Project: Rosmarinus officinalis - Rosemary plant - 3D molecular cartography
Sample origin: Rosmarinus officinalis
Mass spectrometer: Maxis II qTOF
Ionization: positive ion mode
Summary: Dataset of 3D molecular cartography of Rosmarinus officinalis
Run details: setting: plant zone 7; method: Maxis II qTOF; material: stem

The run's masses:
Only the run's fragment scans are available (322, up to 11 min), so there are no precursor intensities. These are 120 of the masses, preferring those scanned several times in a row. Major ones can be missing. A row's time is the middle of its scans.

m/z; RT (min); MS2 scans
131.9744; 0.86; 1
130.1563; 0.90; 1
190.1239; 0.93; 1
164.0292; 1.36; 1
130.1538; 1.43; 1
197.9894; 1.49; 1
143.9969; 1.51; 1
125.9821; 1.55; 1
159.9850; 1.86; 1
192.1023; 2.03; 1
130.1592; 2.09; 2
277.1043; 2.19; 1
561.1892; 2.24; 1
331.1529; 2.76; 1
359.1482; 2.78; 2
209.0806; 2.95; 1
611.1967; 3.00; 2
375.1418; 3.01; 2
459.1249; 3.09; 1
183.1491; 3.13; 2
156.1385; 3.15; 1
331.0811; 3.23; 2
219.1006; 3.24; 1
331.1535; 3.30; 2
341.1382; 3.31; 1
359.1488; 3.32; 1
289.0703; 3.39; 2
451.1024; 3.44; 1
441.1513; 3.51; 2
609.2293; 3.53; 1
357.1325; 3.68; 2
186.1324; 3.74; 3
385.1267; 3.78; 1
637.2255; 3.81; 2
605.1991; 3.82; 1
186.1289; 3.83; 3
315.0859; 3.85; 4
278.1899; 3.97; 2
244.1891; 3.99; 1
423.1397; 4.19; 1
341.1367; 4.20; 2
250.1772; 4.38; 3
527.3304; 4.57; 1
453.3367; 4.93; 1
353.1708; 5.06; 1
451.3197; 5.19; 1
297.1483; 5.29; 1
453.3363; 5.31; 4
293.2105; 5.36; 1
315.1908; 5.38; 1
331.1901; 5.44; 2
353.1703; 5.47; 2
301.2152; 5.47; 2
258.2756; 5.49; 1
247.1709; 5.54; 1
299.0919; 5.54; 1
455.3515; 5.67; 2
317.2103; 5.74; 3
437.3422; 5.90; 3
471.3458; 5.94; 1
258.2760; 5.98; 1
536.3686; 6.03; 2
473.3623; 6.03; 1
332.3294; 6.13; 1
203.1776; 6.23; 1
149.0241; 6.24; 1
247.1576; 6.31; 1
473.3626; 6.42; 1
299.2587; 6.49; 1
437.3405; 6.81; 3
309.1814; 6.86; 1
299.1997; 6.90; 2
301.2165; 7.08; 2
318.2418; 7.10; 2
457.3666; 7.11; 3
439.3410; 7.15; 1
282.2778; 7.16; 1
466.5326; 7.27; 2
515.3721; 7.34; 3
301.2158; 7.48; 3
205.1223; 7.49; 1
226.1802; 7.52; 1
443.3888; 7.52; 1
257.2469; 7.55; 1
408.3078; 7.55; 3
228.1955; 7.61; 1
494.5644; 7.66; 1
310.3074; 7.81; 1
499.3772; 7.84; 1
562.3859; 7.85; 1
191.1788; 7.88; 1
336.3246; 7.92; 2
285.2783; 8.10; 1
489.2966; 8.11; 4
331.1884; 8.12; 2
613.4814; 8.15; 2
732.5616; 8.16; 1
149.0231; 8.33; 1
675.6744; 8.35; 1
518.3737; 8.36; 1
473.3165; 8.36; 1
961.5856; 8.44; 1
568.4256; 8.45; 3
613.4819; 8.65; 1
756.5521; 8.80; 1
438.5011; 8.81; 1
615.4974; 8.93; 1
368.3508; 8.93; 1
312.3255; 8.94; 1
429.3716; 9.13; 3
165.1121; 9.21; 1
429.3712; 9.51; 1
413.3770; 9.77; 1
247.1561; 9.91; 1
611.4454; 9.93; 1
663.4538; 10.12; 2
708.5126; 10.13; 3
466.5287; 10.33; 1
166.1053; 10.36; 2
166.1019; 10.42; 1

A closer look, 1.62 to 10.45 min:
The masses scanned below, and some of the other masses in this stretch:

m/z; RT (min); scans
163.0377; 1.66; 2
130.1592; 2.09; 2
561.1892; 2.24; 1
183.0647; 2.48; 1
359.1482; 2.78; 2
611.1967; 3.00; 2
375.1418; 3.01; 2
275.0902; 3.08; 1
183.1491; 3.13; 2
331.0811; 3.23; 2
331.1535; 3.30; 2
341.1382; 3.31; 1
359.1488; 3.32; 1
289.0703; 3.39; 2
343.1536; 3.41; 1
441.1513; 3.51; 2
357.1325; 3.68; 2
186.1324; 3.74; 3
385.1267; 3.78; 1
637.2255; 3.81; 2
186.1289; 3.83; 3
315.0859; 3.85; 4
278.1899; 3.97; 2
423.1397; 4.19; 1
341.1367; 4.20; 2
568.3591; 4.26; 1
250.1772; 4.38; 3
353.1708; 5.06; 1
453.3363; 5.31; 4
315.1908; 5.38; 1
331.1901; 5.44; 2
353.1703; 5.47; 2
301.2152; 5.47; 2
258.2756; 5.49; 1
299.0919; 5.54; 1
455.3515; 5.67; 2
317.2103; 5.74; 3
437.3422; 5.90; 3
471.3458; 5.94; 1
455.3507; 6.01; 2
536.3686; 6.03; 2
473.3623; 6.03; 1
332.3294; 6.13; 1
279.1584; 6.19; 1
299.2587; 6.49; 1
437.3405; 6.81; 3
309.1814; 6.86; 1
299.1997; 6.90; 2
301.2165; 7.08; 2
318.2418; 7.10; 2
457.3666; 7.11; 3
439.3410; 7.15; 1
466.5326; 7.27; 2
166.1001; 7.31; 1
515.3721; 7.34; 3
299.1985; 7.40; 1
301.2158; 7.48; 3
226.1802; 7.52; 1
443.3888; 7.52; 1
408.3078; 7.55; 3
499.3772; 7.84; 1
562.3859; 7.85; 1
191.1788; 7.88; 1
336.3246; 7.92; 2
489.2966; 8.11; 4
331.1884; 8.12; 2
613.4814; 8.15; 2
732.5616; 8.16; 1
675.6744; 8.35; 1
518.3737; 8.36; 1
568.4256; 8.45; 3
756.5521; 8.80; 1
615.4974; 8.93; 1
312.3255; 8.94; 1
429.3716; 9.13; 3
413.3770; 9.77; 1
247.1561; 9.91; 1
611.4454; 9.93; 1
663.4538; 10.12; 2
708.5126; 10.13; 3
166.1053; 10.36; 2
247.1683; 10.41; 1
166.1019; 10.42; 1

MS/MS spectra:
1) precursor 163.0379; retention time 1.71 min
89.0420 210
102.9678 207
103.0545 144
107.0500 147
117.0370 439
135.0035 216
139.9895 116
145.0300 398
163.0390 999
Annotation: Ion formula probably C9H7O3+.

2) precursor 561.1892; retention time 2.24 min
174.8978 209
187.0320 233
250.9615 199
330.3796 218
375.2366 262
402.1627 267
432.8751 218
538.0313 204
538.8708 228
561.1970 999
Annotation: Ion formula probably C26H34NaO12+. A better scan would help confirm this. Much of the strong signal is not assigned to this ion.

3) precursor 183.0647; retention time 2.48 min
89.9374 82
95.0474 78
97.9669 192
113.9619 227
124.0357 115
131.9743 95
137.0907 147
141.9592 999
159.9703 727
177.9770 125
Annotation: Reads as inorganic or metal-containing ion. Confidence 0.80.

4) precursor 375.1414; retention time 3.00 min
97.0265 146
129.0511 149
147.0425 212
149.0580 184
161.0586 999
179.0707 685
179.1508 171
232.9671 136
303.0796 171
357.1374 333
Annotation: Ion formula probably C20H23O7+. A better scan would help confirm this. Confidence 0.72.
Fragment ions:
m/z 147.0425 C9H7O2+
m/z 161.0586 C10H9O2+
m/z 179.0707 C10H11O3+

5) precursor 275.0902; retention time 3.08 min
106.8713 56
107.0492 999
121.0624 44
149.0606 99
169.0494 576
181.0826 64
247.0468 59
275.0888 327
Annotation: Best structure, with high confidence: phloretin, O=C(CCc1ccc(O)cc1)c1c(O)cc(O)cc1O (C15H14O5, [M+H]+). Confidence 0.91. Class: Linear 1,3-diarylpropanoids.
Fragment ions:
m/z 107.0492 C7H7O+ hydroxybenzyl
m/z 149.0606 C9H9O2+
m/z 169.0494 C8H9O4+
m/z 275.0888 precursor
Structure candidates for C15H14O5 [M+H]+, most likely first:
phloretin, O=C(CCc1ccc(O)cc1)c1c(O)cc(O)cc1O, p=0.91
not listed, p=0.09

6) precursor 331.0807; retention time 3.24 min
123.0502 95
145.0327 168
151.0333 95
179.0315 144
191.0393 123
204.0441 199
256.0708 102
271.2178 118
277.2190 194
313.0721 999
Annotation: The ion is C17H15O7+. Confidence 0.96.
Fragment ions:
m/z 256.0708 C15H12O4+•
m/z 313.0721 C17H13O6+ (loss of H2O)

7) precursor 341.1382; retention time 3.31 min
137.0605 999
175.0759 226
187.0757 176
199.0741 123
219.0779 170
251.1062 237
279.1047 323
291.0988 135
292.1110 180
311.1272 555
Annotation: The ion is C20H21O5+. Confidence 1.00.
Fragment ions:
m/z 137.0605 C8H9O2+
m/z 175.0759 C11H11O2+
m/z 187.0757 C12H11O2+
m/z 199.0741 C13H11O2+
m/z 251.1062 C17H15O2+ (loss of C3H6O3)
m/z 291.0988 C19H15O3+
m/z 292.1110 C19H16O3+•
m/z 311.1272 C19H19O4+ (loss of CH2O)

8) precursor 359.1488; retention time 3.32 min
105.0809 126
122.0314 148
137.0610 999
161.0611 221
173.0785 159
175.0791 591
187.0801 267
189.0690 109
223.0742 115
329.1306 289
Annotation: Ion C20H23O6+, likely [M+H]+ of C20H22O6; structure open. Much of the strong signal is not assigned to this ion.

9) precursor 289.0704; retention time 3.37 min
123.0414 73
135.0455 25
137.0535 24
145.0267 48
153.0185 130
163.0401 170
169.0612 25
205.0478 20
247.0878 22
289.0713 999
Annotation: Ion formula probably C15H13O6+. This spectrum alone may not be enough to confirm it.

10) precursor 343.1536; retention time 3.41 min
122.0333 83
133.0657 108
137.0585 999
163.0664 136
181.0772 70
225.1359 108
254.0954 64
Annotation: Ion formula probably C20H23O5+. Confidence 0.85.
Fragment ions:
m/z 133.0657 C9H9O+
m/z 137.0585 C8H9O2+
Structure candidates for C20H22O5 [M+H]+, most likely first:
Tetrahydrodemethoxydiferuloylmethane, COc1cc(CCC(=O)CC(=O)CCc2ccc(O)cc2)ccc1O, p=0.17
not listed, p=0.83

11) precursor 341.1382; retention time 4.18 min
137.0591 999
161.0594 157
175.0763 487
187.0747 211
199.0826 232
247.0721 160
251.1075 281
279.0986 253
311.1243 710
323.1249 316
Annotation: [M+H-H2O]+ of C20H22O6; probably pinoresinol, COc1cc(C2OCC3C(c4ccc(O)c(OC)c4)OCC23)ccc1O or a near isomer. Confidence 0.82.
Fragment ions:
m/z 137.0591 C8H9O2+
m/z 161.0594 C10H9O2+
m/z 175.0763 C11H11O2+
m/z 187.0747 C12H11O2+
m/z 251.1075 C17H15O2+ (loss of C3H6O3)
m/z 323.1249 C20H19O4+ (loss of H2O)
Structure candidates for C20H22O6 [M+H-H2O]+, most likely first:
pinoresinol, COc1cc(C2OCC3C(c4ccc(O)c(OC)c4)OCC23)ccc1O, p=0.48
Dehydrodiconiferyl alcohol, COc1cc(C2Oc3c(OC)cc(C=CCO)cc3C2CO)ccc1O, p=0.10
COc1cc(C2Oc3cc(C=CCO)cc(OC)c3C2CO)ccc1O, p=0.04
Sanshodiol, COc1cc(C2OCC(Cc3ccc4c(c3)OCO4)C2CO)ccc1O, p=0.04
COc1ccc(C2OCC3C(c4ccc(OC)c(O)c4)OCC23)cc1O, p=0.03
not listed, p=0.31

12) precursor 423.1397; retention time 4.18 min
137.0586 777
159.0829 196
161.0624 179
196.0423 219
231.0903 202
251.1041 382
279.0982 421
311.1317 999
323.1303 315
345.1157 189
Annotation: Formula candidates: C20H27N2O4S2+, score 0.28. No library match.

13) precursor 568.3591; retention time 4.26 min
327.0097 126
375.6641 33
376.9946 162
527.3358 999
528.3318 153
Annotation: Formula candidates: C27H55NO9P+, score 0.11. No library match.

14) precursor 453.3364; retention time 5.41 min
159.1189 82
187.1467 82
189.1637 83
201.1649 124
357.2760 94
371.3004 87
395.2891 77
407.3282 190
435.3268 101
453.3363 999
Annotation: The ion is C30H45O3+. Confidence 1.00.
Fragment ions:
m/z 187.1467 C14H19+
m/z 189.1637 C14H21+
m/z 201.1649 C15H21+
m/z 357.2760 C24H37O2+ (loss of C6H8O)
m/z 407.3282 C29H43O+ (loss of CH2O2)
m/z 435.3268 C30H43O2+ (loss of H2O)
m/z 453.3363 precursor

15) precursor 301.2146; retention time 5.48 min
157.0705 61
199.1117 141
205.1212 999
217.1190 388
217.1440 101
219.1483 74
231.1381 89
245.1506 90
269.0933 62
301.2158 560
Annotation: Ion formula probably C20H29O2+. Confidence 0.70.
Fragment ions:
m/z 199.1117 C14H15O+
m/z 205.1212 C13H17O2+ (loss of C7H12)
m/z 231.1381 C15H19O2+ (loss of C5H10)
m/z 301.2158 precursor

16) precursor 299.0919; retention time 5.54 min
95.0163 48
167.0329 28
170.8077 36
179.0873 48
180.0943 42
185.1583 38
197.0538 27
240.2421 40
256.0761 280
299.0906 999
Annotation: Ion C17H15O5+, likely [M+H]+ of C17H14O5; structure open.

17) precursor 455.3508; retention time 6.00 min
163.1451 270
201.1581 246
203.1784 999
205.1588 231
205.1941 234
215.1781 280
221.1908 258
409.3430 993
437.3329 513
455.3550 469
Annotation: The ion is C30H47O3+. Confidence 1.00. Class: Prenol lipids.
Fragment ions:
m/z 203.1784 C15H23+
m/z 205.1588 C14H21O+
m/z 205.1941 C15H25+
m/z 215.1781 C16H23+
m/z 221.1908 C15H25O+
m/z 409.3430 C29H45O+ (loss of CH2O2)
m/z 455.3550 precursor
Structure candidates, most likely first:
C=C(C)C1CCC2(C)C(CC=C3C4C(C)C(C)CCC4(C(=O)O)CCC32C)C1(C)CCC=O as [M+H]+, p=0.07
Corosolic acid, CC1CCC2(C(=O)O)CCC3(C)C(=CCC4C5(C)CC(O)C(O)C(C)(C)C5CCC43C)C2C1C as [M+H-H2O]+, p=0.05
Hederagenin, CC1(C)CCC2(C(=O)O)CCC3(C)C(=CCC4C5(C)CCC(O)C(C)(CO)C5CCC43C)C2C1 as [M+H-H2O]+, p=0.04
not listed, p=0.84

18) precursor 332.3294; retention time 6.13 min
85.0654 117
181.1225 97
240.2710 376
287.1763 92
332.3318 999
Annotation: The ion is C23H42N+.

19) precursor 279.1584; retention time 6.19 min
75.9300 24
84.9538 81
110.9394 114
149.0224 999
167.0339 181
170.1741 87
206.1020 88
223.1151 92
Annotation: Ion C16H23O4+, likely [M+H]+ of C16H22O4; structure open. Confidence 0.95. Class: Benzene and substituted derivatives.
Fragment ions:
m/z 149.0224 C8H5O3+
m/z 167.0339 C8H7O4+

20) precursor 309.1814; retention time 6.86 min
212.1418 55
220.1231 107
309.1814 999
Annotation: The ion is C19H26NaO2+. Another ion of the same compound would help confirm this.

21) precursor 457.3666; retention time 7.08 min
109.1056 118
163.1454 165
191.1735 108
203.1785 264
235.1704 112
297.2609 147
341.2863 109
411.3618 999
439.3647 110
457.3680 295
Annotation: The ion is C30H49O3+. Confidence 1.00.
Fragment ions:
m/z 203.1785 C15H23+
m/z 235.1704 C15H23O2+
m/z 411.3618 C29H47O+ (loss of CH2O2)
m/z 457.3680 precursor
Structure candidates for C30H48O3 [M+H]+, most likely first:
Ursolic acid, CC1CCC2(C(=O)O)CCC3(C)C(=CCC4C5(C)CCC(O)C(C)(C)C5CCC43C)C2C1C, p=0.07
Betulinic Acid, C=C(C)C1CCC2(C(=O)O)CCC3(C)C(CCC4C5(C)CCC(O)C(C)(C)C5CCC43C)C12, p=0.06
CC1CCC2(OC=O)CCC3(C)C(=CCC4C5(C)CCC(O)C(C)(C)C5CCC43C)C2C1C, p=0.04
Oleanolic acid, CC1(C)CCC2(C(=O)O)CCC3(C)C(=CCC4C5(C)CCC(O)C(C)(C)C5CCC43C)C2C1, p=0.03
not listed, p=0.80

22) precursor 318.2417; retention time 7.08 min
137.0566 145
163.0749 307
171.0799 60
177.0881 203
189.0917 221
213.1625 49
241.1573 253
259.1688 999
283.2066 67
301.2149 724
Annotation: The ion is C20H32NO2+. Confidence 1.00. Class: Prenol lipids.
Fragment ions:
m/z 163.0749 C10H11O2+
m/z 171.0799 C12H11O+
m/z 189.0917 C12H13O2+
m/z 213.1625 C16H21+
m/z 241.1573 C17H21O+
m/z 259.1688 C17H23O2+ (loss of C3H9N)
m/z 283.2066 C20H27O+ (loss of H2O + NH3)
m/z 301.2149 C20H29O2+ (loss of NH3)

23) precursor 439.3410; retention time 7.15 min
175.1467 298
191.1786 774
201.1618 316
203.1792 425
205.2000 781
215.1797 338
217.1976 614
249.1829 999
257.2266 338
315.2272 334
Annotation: No formula scored well. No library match.

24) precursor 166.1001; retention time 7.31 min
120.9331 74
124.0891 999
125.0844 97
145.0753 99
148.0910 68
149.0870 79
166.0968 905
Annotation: Ion C8H12N3O+, likely [M+H]+ of C8H11N3O; structure open.

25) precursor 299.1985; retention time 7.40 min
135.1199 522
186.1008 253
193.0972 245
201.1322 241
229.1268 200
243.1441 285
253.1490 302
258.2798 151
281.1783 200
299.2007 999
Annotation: Ion formula probably C20H27O2+. A better scan would help confirm this. Much of the strong signal is not assigned to this ion.

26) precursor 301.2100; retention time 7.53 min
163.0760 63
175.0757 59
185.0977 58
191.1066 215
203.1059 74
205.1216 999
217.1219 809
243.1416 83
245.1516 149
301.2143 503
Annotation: Formula candidates: C15H29N2O4+, score 0.35. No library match.

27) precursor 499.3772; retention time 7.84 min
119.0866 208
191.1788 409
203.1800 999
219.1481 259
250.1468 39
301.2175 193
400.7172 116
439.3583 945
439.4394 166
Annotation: Ion formula probably C32H51O4+. Confidence 0.86. Class: Prenol lipids.
Fragment ions:
m/z 191.1788 C14H23+
m/z 203.1800 C15H23+
m/z 301.2175 C20H29O2+
m/z 439.3583 C30H47O2+ (loss of C2H4O2)

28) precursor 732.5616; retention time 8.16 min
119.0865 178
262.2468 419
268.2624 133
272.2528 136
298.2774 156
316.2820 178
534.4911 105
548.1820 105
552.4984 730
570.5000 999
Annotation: Ion C40H78NO10+, likely [M+H]+ of C40H77NO10; structure open. Confidence 0.94. Class: Sphingolipids.
Fragment ions:
m/z 119.0865 C9H11+
m/z 268.2624 C17H34NO+
m/z 316.2820 C18H38NO3+
m/z 534.4911 C34H64NO3+
m/z 552.4984 C34H66NO4+
m/z 570.5000 C38H66O3+•

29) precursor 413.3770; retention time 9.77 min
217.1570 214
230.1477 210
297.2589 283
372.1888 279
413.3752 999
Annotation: Ion formula probably C29H49O+. Confidence 0.88.
Fragment ions:
m/z 217.1570 C15H21O+
m/z 297.2589 C22H33+
m/z 413.3752 precursor

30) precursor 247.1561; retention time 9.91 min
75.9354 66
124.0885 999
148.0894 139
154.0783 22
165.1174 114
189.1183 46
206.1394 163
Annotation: Formula candidates: C13H19N4O+, score 0.10. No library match.

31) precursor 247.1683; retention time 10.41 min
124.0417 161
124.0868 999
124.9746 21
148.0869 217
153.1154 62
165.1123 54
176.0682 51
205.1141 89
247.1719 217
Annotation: Ion formula probably C12H19N6+. Confidence 0.74.
Fragment ions:
m/z 124.0868 C6H10N3+
m/z 148.0869 C8H10N3+ (loss of C4H9N3)
m/z 165.1123 C8H13N4+ (loss of C4H6N2)

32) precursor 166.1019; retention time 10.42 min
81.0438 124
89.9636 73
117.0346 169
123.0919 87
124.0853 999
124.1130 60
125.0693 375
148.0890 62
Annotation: No formula scored well. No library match.

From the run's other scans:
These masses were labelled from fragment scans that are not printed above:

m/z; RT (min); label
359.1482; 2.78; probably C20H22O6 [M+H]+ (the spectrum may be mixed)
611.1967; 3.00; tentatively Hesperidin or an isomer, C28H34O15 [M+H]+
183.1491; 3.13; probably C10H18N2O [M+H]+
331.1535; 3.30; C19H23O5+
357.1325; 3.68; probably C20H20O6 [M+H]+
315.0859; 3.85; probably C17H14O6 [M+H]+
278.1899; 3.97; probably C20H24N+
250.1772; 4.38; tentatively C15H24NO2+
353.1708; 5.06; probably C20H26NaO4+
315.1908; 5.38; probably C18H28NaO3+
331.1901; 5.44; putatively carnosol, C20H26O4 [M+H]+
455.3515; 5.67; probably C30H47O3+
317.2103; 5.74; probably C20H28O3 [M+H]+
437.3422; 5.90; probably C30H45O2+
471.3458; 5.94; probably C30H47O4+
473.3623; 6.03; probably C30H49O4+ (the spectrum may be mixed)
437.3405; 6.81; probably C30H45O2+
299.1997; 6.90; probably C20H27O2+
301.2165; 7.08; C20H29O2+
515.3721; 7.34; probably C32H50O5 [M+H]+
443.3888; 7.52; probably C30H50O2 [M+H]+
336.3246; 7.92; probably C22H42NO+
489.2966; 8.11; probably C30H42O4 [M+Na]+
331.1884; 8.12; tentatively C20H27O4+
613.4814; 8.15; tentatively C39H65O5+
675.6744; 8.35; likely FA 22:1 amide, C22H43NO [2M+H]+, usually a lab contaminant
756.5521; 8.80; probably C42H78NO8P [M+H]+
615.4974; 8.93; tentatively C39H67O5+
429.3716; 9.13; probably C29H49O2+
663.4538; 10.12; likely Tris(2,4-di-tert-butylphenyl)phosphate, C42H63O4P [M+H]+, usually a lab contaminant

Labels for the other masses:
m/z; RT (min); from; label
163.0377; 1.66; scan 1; tentatively C9H7O3+
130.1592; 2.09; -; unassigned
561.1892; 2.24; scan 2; tentatively C26H34NaO12+ (the spectrum may be mixed)
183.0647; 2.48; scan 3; probably an inorganic or metal-containing ion
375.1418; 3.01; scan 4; tentatively C20H23O7+
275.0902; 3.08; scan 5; phloretin, C15H14O5 [M+H]+
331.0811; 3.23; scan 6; C17H15O7+
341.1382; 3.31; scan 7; C20H21O5+
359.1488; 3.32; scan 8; probably C20H22O6 [M+H]+ (the spectrum may be mixed)
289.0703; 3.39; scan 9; tentatively C15H13O6+
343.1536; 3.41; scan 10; tentatively C20H23O5+
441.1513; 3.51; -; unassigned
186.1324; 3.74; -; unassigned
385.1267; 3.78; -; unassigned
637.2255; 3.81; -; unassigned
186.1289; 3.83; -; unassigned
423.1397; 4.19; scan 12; unassigned
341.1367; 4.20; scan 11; likely pinoresinol or an isomer, C20H22O6 [M+H-H2O]+
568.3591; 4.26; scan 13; unassigned
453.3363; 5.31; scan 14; C30H45O3+
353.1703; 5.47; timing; probably [M+Na]+ of the molecule that gives 331.1901 (putatively carnosol)
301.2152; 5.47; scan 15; tentatively C20H29O2+
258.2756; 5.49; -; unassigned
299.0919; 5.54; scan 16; probably C17H14O5 [M+H]+
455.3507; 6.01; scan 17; C30H47O3+
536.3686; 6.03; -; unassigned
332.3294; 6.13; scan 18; probably C23H42N+
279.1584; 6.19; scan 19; probably C16H22O4 [M+H]+
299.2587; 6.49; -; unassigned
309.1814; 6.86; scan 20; probably C19H26NaO2+
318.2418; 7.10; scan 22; C20H32NO2+
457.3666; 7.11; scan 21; C30H49O3+
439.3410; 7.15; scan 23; unassigned
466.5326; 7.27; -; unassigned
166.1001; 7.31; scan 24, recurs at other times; probably C8H11N3O [M+H]+ (perhaps background, or a peak's tail)
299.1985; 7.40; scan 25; tentatively C20H27O2+ (the spectrum may be mixed)
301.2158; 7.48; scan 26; unassigned
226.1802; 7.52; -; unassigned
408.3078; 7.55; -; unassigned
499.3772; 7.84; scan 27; tentatively C32H51O4+
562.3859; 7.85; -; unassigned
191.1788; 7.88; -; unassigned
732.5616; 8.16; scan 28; probably C40H77NO10 [M+H]+
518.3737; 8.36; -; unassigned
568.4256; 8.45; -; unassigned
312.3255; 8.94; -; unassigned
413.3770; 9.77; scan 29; tentatively C29H49O+
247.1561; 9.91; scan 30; unassigned
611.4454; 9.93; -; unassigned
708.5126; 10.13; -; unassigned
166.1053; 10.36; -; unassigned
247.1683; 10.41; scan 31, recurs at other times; tentatively C12H19N6+ (perhaps background, or a peak's tail)
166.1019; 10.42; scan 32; unassigned

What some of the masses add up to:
- At 5.44 min, 2 masses probably come from one molecule, putatively carnosol (C20H26O4): 331.1901 [M+H]+ and 353.1703 [M+Na]+.